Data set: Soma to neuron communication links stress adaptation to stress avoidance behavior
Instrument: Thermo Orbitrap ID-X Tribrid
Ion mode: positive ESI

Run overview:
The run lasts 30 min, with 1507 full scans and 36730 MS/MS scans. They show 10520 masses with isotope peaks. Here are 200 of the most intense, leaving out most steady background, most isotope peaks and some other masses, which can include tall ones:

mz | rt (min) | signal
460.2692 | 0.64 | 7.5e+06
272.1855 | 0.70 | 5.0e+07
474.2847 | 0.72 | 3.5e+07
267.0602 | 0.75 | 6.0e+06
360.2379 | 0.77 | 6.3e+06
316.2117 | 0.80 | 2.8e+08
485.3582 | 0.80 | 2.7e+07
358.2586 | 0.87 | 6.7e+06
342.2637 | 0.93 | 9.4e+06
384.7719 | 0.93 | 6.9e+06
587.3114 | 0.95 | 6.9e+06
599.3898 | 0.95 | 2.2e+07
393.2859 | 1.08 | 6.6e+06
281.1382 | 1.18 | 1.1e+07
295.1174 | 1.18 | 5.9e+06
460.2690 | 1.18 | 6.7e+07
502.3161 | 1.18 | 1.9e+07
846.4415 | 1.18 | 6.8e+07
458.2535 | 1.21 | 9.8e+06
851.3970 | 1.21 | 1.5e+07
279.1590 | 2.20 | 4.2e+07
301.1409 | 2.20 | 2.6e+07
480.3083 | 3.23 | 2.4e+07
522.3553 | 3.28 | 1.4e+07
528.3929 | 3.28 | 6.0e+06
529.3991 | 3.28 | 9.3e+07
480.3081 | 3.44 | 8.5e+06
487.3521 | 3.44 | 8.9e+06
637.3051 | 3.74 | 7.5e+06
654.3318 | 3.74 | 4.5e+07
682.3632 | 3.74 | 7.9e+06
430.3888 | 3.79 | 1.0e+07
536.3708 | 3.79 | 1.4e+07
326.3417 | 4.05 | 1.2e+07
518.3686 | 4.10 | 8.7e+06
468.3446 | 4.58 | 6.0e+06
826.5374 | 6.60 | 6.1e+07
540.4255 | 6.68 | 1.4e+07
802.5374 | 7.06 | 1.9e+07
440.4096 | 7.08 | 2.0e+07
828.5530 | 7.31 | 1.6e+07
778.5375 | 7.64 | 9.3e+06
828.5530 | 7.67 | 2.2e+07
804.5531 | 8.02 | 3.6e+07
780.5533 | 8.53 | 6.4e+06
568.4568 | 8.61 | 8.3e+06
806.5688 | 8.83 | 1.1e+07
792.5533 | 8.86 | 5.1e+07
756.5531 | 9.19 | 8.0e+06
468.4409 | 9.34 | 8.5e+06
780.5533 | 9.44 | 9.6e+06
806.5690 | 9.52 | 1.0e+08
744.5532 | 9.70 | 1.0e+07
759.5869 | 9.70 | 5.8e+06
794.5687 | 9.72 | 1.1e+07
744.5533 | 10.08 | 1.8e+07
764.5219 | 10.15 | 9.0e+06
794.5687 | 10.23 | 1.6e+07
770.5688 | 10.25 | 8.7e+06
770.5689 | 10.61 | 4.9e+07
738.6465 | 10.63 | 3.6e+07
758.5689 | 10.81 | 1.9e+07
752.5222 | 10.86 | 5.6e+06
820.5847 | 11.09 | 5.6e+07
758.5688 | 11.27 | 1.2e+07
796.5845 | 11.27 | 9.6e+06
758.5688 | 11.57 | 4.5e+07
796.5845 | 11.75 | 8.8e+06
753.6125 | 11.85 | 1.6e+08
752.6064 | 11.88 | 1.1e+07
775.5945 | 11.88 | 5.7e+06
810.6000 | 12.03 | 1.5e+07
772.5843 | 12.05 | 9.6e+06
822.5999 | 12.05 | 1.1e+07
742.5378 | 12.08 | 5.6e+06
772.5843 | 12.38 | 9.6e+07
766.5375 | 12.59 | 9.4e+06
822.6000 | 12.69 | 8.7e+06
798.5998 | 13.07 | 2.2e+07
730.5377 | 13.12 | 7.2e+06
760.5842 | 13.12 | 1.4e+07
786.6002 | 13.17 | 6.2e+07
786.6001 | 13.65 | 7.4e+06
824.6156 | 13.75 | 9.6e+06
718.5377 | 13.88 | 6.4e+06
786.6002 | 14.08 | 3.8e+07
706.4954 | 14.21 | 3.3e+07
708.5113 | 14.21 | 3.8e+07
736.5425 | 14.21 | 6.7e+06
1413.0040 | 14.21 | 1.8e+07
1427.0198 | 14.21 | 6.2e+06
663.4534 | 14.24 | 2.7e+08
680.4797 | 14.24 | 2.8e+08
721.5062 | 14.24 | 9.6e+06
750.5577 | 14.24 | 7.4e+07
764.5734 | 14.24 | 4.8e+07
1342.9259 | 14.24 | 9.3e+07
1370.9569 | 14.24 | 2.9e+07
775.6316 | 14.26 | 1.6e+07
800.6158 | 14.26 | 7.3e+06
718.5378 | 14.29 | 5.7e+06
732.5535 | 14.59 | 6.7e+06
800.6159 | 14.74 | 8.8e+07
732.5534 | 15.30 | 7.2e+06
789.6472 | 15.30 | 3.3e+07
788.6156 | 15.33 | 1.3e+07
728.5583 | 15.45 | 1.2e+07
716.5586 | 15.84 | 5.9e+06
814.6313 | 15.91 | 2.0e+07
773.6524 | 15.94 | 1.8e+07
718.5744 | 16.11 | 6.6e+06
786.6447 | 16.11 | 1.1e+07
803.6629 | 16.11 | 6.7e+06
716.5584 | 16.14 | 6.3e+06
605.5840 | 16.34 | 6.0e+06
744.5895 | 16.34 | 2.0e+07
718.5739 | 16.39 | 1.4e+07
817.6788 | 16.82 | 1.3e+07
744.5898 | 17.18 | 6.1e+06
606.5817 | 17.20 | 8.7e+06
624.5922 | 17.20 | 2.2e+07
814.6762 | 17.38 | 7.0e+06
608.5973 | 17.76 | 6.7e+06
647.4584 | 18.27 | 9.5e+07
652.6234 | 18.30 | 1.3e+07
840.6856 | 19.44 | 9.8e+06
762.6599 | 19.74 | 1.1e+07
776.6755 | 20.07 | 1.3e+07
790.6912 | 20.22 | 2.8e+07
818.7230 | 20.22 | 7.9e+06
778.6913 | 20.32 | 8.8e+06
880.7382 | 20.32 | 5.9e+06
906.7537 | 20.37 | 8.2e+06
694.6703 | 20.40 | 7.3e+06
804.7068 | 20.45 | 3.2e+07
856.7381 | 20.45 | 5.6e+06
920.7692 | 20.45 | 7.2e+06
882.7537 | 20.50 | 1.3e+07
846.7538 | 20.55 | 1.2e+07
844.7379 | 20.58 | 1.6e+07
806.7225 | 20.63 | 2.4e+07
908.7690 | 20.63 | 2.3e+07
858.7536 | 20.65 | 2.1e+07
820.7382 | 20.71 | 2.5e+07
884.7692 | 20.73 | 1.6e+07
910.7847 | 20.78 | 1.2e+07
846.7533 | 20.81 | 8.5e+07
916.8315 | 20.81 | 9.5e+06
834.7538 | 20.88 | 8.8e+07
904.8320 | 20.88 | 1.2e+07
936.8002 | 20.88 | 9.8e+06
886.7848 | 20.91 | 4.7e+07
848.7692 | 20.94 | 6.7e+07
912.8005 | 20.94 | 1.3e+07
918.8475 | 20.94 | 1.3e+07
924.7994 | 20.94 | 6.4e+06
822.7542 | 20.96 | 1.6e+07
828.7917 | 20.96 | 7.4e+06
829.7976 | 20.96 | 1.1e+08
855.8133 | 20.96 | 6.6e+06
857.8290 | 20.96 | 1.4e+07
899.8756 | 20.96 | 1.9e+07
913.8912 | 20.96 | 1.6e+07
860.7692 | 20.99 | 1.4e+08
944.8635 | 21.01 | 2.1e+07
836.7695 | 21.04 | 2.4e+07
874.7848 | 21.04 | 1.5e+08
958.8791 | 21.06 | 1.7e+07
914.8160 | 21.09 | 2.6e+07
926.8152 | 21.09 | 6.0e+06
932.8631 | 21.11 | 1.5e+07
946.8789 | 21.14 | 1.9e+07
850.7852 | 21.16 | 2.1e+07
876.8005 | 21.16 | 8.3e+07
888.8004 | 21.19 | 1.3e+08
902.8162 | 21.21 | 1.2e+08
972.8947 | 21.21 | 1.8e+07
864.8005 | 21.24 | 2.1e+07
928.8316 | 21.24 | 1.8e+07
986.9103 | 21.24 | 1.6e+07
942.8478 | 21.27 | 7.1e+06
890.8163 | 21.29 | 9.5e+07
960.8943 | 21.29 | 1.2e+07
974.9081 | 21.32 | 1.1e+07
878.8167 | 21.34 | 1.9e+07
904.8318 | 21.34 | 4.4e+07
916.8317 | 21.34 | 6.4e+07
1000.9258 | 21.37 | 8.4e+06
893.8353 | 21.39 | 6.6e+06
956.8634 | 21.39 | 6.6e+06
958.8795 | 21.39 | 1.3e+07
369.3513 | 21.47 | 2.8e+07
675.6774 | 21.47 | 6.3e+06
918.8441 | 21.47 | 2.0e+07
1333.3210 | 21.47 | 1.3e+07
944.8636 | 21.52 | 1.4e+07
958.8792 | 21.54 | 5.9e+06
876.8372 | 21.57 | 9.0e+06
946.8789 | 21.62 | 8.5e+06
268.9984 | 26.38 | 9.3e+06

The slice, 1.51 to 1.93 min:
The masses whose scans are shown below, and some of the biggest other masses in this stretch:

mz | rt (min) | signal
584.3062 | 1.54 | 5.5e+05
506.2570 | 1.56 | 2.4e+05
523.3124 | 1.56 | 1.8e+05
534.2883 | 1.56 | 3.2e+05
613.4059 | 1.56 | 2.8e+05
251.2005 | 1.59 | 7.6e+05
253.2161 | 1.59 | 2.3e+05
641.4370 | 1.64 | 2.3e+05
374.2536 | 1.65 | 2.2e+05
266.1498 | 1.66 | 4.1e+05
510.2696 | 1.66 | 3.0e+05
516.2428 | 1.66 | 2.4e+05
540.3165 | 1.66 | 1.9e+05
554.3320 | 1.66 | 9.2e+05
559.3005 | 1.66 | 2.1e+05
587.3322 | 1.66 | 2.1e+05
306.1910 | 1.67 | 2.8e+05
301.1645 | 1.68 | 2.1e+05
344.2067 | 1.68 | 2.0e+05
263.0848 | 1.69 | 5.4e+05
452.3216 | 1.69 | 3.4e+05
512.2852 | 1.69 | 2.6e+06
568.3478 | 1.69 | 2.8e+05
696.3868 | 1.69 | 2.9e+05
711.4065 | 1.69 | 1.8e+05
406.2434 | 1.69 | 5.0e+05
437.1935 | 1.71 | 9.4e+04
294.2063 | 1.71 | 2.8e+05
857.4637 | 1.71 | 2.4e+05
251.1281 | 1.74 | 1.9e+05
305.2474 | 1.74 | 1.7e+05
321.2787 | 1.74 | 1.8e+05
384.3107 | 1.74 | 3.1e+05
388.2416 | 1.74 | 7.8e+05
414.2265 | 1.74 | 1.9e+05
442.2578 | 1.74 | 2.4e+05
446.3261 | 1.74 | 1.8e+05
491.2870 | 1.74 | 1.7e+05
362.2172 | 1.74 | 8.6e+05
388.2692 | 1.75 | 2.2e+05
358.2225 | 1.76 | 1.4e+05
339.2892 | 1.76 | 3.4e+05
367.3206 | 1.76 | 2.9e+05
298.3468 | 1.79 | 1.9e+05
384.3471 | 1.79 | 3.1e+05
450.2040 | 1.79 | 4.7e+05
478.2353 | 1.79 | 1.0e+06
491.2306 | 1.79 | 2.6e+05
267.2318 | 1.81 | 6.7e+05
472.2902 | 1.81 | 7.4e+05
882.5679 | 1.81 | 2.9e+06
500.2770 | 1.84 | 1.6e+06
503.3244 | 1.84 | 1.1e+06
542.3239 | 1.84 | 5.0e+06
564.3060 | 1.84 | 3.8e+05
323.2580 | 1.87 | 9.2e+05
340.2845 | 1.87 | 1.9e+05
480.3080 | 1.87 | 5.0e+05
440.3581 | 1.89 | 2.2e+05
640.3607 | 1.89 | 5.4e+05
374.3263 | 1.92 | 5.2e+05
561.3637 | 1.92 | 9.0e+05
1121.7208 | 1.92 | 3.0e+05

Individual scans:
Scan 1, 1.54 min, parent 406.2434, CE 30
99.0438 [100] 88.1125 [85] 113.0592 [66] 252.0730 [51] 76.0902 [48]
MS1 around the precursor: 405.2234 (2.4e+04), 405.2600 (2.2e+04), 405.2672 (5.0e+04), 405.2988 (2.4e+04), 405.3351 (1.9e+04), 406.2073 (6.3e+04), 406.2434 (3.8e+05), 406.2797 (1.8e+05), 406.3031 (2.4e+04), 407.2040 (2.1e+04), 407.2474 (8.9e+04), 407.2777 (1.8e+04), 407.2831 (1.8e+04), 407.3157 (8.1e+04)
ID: Ion formula probably C19H36NO8+. This scan alone may not settle the call. Estimated probability 0.90.
Annotated peaks:
m/z 113.0592 C6H9O2+
m/z 99.0438 C5H7O2+
m/z 88.1125 C5H14N+

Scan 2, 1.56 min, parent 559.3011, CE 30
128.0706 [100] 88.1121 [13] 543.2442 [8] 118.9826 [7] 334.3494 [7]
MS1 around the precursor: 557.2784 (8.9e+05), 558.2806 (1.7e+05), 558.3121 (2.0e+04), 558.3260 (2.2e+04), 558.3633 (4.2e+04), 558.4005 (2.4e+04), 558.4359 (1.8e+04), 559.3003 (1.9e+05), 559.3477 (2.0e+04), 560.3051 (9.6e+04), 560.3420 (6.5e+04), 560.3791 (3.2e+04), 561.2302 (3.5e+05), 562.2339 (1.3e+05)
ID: Formula candidates: C30H43N2O8+, score 0.28. Fragments with one fitting formula: 128.0706 C6H10NO2+, 88.1121 C5H14N+.

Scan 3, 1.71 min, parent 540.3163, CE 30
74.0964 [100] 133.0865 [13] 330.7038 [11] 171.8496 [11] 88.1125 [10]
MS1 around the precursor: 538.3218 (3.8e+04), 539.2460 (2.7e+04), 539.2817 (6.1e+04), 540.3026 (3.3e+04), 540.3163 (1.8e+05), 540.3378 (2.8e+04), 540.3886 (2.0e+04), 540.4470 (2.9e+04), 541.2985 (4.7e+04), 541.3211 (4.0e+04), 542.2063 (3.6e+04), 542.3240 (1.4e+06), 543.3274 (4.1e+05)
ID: Fragments with one fitting formula: 74.0964 C4H12N+.

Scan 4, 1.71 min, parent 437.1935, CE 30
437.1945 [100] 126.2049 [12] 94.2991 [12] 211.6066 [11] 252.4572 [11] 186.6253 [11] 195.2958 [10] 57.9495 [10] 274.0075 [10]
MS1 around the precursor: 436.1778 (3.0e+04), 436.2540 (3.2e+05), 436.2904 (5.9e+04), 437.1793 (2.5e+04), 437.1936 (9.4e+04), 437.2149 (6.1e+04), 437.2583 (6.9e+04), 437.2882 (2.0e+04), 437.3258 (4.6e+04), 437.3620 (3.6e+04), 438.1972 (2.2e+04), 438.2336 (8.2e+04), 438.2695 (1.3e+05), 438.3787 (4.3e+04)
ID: Ion formula probably C24H30NaO6+. This scan alone may not settle the call. The spectrum may be mixed.

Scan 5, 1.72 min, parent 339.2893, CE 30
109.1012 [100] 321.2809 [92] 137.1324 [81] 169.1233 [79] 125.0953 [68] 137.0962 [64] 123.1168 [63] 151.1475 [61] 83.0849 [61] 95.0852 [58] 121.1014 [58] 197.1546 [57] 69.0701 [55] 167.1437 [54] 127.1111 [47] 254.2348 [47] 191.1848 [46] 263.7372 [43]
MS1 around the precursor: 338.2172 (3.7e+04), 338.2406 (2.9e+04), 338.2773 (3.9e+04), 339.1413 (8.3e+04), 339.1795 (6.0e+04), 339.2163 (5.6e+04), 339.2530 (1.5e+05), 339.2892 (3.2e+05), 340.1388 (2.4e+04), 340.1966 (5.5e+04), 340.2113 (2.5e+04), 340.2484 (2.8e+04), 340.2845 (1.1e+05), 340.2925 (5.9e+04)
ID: Composition C21H39O3+; not identified further. Estimated probability 0.92.
Annotated peaks:
m/z 151.1475 C11H19+
m/z 137.1324 C10H17+
m/z 137.0962 C9H13O+
m/z 127.1111 C8H15O+
m/z 125.0953 C8H13O+
m/z 123.1168 C9H15+
m/z 121.1014 C9H13+
m/z 109.1012 C8H13+
m/z 95.0852 C7H11+
m/z 83.0849 C6H11+
m/z 69.0701 C5H9+

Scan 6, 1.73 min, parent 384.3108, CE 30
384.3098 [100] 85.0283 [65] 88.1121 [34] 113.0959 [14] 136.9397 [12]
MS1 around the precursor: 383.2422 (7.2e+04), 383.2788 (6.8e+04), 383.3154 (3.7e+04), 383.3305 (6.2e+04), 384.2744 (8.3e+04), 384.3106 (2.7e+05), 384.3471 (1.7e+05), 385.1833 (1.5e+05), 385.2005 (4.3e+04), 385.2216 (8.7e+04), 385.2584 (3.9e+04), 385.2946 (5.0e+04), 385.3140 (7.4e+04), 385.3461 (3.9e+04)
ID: Composition C22H42NO4+; not identified further. Estimated probability 0.91.
Annotated peaks:
m/z 384.3098 precursor
m/z 113.0959 C7H13O+
m/z 88.1121 C5H14N+
m/z 85.0283 C4H5O2+

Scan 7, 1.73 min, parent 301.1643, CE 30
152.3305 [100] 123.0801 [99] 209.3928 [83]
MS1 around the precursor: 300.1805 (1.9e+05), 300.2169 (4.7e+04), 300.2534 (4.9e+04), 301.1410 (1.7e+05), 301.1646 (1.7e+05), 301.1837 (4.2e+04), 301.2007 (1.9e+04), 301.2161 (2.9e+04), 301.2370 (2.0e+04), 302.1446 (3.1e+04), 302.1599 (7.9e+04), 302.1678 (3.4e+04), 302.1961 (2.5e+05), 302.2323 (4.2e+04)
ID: Ion formula probably C15H25O6+. Another ion of the same compound would help confirm this. The spectrum may be mixed.

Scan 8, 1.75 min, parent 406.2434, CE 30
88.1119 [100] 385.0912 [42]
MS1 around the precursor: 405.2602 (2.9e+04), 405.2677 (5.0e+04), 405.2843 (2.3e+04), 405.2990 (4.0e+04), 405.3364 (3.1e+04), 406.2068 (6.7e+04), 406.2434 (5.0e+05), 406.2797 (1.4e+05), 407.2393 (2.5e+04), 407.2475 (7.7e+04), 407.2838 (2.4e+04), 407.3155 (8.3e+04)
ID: Ion formula probably C19H36NO8+. This scan alone may not settle the call. Estimated probability 0.90.
Annotated peaks:
m/z 88.1119 C5H14N+

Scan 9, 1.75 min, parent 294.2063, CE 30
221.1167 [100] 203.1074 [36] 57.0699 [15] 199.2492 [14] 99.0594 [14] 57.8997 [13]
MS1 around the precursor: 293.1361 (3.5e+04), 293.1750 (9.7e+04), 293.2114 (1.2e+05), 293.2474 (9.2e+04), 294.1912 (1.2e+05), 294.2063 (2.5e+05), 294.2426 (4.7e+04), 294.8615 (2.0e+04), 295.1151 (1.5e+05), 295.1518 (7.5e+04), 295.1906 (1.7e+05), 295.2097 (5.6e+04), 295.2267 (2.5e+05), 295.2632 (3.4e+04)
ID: Composition C17H28NO3+; not identified further. This scan alone may not settle the call. Estimated probability 0.95.
Annotated peaks:
m/z 221.1167 C13H17O3+ (C4H11N lost)
m/z 57.0699 C4H9+

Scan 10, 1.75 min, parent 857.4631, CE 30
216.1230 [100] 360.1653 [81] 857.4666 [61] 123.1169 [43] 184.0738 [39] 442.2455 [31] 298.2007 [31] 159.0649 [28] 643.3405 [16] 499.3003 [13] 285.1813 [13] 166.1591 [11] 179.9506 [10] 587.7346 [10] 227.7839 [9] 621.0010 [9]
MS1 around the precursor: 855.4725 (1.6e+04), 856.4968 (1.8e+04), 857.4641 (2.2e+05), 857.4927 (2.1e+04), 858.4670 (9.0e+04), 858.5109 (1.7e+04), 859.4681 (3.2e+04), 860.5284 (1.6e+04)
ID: Fragments with one fitting formula: 166.1591 C11H20N+, 159.0649 C7H11O4+, 123.1169 C9H15+.

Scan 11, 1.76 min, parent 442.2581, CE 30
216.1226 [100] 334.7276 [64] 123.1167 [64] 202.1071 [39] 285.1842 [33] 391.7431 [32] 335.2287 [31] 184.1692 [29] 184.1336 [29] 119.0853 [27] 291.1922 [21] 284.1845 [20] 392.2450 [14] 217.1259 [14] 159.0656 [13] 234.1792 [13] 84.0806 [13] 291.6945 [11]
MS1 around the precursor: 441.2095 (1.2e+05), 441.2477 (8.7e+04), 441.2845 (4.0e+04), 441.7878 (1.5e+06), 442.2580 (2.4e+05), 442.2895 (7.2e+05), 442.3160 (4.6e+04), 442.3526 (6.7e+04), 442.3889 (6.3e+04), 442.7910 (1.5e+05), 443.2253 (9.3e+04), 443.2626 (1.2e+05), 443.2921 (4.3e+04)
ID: Fragments with one fitting formula: 123.1167 C9H15+, 119.0853 C9H11+, 84.0806 C5H10N+. The spectrum may be mixed.

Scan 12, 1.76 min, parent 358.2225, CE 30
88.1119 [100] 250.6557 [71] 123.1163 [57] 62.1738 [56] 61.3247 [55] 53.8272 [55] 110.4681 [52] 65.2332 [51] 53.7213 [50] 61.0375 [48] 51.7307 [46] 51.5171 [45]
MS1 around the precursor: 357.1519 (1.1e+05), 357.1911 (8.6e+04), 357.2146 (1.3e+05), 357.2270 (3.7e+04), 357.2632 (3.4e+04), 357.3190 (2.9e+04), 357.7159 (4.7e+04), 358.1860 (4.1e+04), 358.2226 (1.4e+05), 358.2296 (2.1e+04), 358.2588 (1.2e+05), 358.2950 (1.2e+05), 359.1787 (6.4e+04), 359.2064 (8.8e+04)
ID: Ion formula probably C18H32NO6+. This scan alone may not settle the call. Some main peaks are unassigned, so the spectrum may be mixed. The spectrum may be mixed.

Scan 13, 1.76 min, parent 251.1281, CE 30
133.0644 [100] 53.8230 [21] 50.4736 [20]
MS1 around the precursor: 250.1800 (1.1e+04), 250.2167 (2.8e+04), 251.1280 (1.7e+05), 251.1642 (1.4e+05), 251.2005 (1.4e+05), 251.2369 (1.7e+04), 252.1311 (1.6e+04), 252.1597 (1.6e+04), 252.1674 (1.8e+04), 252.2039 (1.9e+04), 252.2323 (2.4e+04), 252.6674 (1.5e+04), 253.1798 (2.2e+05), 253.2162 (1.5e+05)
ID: Ion formula probably C14H19O4+. This scan alone may not settle the call. Estimated probability 0.88. The spectrum may be mixed.
Annotated peaks:
m/z 133.0644 C9H9O+

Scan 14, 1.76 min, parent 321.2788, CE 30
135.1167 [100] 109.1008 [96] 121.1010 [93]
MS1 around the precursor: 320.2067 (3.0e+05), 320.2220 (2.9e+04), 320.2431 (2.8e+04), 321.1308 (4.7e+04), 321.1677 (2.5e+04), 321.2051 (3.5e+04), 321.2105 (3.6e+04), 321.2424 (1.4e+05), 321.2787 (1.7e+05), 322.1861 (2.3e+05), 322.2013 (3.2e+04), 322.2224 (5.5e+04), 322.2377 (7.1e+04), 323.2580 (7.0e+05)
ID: Composition C21H37O2+; not identified further. Estimated probability 0.95.
Annotated peaks:
m/z 135.1167 C10H15+
m/z 121.1010 C9H13+
m/z 109.1008 C8H13+

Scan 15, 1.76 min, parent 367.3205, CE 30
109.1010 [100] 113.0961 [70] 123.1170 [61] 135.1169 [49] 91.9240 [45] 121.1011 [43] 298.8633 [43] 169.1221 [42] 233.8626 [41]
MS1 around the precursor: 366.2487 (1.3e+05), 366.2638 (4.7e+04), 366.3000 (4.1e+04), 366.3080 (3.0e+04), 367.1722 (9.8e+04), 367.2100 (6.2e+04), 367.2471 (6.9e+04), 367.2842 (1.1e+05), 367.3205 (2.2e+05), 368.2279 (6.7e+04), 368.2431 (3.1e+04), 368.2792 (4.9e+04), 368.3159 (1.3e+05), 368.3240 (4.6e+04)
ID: Ion formula probably C23H43O3+. Estimated probability 0.65. The spectrum may be mixed.
Annotated peaks:
m/z 169.1221 C10H17O2+
m/z 135.1169 C10H15+
m/z 123.1170 C9H15+
m/z 121.1011 C9H13+
m/z 113.0961 C7H13O+
m/z 109.1010 C8H13+

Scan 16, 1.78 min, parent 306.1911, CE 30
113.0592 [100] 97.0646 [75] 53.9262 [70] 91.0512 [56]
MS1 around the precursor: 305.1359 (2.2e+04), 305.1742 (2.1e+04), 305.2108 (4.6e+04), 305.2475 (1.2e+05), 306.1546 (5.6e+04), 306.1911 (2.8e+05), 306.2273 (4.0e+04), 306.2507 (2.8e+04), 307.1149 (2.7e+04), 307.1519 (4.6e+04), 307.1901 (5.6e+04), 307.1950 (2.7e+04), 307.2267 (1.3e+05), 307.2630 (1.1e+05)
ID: Composition C14H28NO6+; not identified further. This scan alone may not settle the call. Estimated probability 0.92.
Annotated peaks:
m/z 113.0592 C6H9O2+
m/z 97.0646 C6H9O+
Ranked candidates for C14H24O6 [M+NH4]+:
8% triethyl pentane-1,3,5-tricarboxylate, CCOC(=O)CCC(CCC(=O)OCC)C(=O)OCC
3% triethyl 1,2-dimethylpropane-1,1,3-tricarboxylate, CCOC(=O)CC(C)C(C)(C(=O)OCC)C(=O)OCC
89% none of these

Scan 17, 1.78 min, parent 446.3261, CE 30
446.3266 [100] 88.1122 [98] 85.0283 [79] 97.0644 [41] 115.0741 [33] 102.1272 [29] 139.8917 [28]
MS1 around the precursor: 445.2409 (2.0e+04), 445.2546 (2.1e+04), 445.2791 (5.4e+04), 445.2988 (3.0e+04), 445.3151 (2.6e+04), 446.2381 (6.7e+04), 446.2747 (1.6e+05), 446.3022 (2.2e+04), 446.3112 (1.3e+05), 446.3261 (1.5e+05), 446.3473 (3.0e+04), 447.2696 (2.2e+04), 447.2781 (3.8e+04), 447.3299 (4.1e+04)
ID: Ion formula probably C27H44NO4+. This scan alone may not settle the call. Estimated probability 0.89. The spectrum may be mixed.
Annotated peaks:
m/z 446.3266 precursor
m/z 102.1272 C6H16N+
m/z 97.0644 C6H9O+
m/z 88.1122 C5H14N+
m/z 85.0283 C4H5O2+

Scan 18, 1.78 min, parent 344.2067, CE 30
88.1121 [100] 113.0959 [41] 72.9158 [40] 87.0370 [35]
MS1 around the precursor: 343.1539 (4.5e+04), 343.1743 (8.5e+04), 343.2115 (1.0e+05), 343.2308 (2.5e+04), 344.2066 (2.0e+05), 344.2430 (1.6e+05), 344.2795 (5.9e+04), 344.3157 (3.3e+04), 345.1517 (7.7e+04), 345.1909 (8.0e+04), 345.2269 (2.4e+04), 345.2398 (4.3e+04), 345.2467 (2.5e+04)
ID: Ion formula probably C17H30NO6+. Another ion of the same compound would help confirm this. Estimated probability 0.84. The spectrum may be mixed.
Annotated peaks:
m/z 113.0959 C7H13O+
m/z 88.1121 C5H14N+

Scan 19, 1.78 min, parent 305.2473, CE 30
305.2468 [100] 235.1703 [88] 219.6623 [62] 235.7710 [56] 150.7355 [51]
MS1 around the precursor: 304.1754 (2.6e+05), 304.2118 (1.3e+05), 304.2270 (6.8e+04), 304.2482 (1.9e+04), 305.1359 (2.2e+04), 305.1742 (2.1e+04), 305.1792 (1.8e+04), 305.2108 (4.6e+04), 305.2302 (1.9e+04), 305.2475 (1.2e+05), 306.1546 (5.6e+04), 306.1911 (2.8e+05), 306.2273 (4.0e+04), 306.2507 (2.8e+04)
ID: Composition C20H33O2+; not identified further. This scan alone may not settle the call. The spectrum may be mixed.

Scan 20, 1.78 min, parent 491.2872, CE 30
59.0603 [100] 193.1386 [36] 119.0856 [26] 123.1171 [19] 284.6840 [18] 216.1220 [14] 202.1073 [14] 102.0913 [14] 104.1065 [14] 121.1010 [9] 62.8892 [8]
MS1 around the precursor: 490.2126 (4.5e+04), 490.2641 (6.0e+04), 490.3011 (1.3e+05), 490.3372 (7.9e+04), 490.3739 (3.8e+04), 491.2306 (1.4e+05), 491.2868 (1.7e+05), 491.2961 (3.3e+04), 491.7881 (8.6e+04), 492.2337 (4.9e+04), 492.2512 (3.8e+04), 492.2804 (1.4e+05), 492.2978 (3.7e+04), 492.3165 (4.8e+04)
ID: Fragments with one fitting formula: 121.1010 C9H13+, 119.0856 C9H11+, 104.1065 C5H14NO+, 102.0913 C5H12NO+, 59.0603 C2H7N2+. The spectrum may be mixed.

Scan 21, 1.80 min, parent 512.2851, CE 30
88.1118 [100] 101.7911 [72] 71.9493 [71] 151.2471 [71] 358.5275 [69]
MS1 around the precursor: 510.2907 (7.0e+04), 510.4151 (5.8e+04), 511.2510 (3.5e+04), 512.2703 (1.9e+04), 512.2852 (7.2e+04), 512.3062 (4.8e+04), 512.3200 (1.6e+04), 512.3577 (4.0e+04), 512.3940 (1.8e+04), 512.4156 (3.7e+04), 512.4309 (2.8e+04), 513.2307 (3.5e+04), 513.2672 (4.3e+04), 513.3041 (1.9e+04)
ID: Ion formula probably C26H42NO9+. This scan alone may not settle the call. Some main peaks are unassigned, so the spectrum may be mixed. The spectrum may be mixed.

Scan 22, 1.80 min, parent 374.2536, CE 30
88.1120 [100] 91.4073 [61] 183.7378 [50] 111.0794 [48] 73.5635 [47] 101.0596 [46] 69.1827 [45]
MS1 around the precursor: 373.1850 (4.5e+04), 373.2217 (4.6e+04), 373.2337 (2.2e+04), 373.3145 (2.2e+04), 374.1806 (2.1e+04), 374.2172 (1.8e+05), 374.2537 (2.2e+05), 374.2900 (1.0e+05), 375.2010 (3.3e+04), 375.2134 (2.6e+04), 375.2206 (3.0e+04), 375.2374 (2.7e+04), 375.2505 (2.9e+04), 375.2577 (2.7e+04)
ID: Ion formula probably C19H36NO6+. Some main peaks are unassigned, so the spectrum may be mixed. The spectrum may be mixed.

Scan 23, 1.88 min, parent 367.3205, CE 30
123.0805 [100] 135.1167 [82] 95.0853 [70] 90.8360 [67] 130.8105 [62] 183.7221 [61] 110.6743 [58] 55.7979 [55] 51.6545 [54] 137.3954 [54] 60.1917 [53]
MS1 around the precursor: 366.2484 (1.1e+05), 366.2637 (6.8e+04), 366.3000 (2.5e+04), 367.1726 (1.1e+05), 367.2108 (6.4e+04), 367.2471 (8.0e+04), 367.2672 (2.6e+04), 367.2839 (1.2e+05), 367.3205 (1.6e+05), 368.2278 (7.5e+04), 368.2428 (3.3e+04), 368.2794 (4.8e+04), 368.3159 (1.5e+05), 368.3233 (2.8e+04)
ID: Composition C23H43O3+; not identified further. Some main peaks are unassigned, so the spectrum may be mixed. The spectrum may be mixed.

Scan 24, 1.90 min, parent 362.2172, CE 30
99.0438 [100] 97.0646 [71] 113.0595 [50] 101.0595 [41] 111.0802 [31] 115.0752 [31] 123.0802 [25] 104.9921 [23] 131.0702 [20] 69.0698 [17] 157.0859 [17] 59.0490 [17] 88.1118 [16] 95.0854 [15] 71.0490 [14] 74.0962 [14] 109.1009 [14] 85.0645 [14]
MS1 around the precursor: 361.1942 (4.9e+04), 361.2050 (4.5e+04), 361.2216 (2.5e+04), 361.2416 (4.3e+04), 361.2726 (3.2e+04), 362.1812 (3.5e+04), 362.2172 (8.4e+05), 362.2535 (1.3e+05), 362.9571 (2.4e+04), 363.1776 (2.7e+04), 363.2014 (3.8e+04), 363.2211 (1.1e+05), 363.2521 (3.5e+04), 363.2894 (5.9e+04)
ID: Ion C17H32NO7+, likely [M+NH4]+ of C17H28O7; structure open. Estimated probability 0.75.
Annotated peaks:
m/z 157.0859 C8H13O3+
m/z 131.0702 C6H11O3+
m/z 123.0802 C8H11O+
m/z 115.0752 C6H11O2+
m/z 113.0595 C6H9O2+
m/z 111.0802 C7H11O+
m/z 109.1009 C8H13+
m/z 101.0595 C5H9O2+
m/z 99.0438 C5H7O2+
m/z 97.0646 C6H9O+
m/z 95.0854 C7H11+
m/z 85.0645 C5H9O+
m/z 71.0490 C4H7O+
m/z 69.0698 C5H9+
m/z 59.0490 C3H7O+

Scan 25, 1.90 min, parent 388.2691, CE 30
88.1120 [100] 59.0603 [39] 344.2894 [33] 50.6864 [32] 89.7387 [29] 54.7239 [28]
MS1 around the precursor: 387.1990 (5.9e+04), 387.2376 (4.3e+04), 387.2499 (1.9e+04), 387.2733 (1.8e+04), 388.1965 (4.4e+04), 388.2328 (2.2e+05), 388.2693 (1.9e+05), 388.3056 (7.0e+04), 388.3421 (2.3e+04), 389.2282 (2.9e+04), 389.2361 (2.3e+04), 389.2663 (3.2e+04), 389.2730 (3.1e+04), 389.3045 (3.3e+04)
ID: Ion formula probably C20H38NO6+. This scan alone may not settle the call. Some main peaks are unassigned, so the spectrum may be mixed. The spectrum may be mixed.

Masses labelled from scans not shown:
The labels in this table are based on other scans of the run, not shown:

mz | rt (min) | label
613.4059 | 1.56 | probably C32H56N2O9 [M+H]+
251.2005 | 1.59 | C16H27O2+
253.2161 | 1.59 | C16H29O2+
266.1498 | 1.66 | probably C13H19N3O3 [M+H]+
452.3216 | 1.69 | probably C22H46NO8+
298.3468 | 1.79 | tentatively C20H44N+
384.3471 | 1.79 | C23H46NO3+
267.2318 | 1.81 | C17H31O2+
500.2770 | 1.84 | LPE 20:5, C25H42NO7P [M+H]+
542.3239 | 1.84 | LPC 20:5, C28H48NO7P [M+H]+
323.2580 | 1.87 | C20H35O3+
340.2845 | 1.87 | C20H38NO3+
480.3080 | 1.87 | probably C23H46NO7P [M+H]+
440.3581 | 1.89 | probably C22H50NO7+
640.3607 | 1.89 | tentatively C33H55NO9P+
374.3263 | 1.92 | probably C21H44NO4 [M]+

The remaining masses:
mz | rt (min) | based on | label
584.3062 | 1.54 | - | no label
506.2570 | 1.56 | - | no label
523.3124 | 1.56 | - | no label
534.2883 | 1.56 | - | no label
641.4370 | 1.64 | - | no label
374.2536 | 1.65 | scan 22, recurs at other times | tentatively C19H36NO6+ (the spectrum may be mixed) (perhaps background, or a peak's tail)
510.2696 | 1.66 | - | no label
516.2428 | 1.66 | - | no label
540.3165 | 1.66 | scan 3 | no label
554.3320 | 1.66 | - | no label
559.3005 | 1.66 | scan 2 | no label
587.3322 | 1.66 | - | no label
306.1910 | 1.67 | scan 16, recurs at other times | probably C14H28NO6+ (perhaps background, or a peak's tail)
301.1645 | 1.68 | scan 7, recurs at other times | tentatively C15H25O6+ (the spectrum may be mixed) (perhaps background, or a peak's tail)
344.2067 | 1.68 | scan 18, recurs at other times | tentatively C17H30NO6+ (the spectrum may be mixed) (perhaps background, or a peak's tail)
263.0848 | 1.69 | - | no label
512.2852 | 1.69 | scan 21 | tentatively C26H42NO9+ (the spectrum may be mixed)
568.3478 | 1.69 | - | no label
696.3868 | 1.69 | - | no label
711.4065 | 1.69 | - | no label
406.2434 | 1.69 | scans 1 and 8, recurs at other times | tentatively C19H36NO8+ (perhaps background, or a peak's tail)
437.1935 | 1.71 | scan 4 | tentatively C24H30NaO6+ (the spectrum may be mixed)
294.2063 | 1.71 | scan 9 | probably C17H28NO3+
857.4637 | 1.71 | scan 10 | no label
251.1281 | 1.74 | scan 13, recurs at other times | tentatively C14H19O4+ (the spectrum may be mixed) (perhaps background, or a peak's tail)
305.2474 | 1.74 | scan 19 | probably C20H33O2+ (the spectrum may be mixed)
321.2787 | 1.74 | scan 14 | C21H37O2+
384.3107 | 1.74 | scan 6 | C22H42NO4+
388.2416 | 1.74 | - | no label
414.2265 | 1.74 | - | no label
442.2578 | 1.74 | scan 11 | no label
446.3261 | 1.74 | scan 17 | tentatively C27H44NO4+ (the spectrum may be mixed)
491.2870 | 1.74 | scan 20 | no label
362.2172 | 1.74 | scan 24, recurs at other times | probably C17H28O7 [M+NH4]+ (perhaps background, or a peak's tail)
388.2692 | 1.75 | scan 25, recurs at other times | tentatively C20H38NO6+ (the spectrum may be mixed) (perhaps background, or a peak's tail)
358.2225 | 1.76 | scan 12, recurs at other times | tentatively C18H32NO6+ (the spectrum may be mixed) (perhaps background, or a peak's tail)
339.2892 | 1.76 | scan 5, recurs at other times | C21H39O3+ (perhaps background, or a peak's tail)
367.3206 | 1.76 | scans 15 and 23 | tentatively C23H43O3+ (the spectrum may be mixed)
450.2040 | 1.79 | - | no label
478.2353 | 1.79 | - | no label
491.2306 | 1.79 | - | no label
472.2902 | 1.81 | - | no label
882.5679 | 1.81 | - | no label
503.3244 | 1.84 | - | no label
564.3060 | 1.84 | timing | probably [M+Na]+ of the molecule that gives 542.3239 (LPC 20:5)
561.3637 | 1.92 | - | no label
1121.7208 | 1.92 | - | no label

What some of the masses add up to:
- At 1.84 min, 2 masses probably come from one molecule, LPC 20:5 (C28H48NO7P): 542.3239 [M+H]+ and 564.3060 [M+Na]+.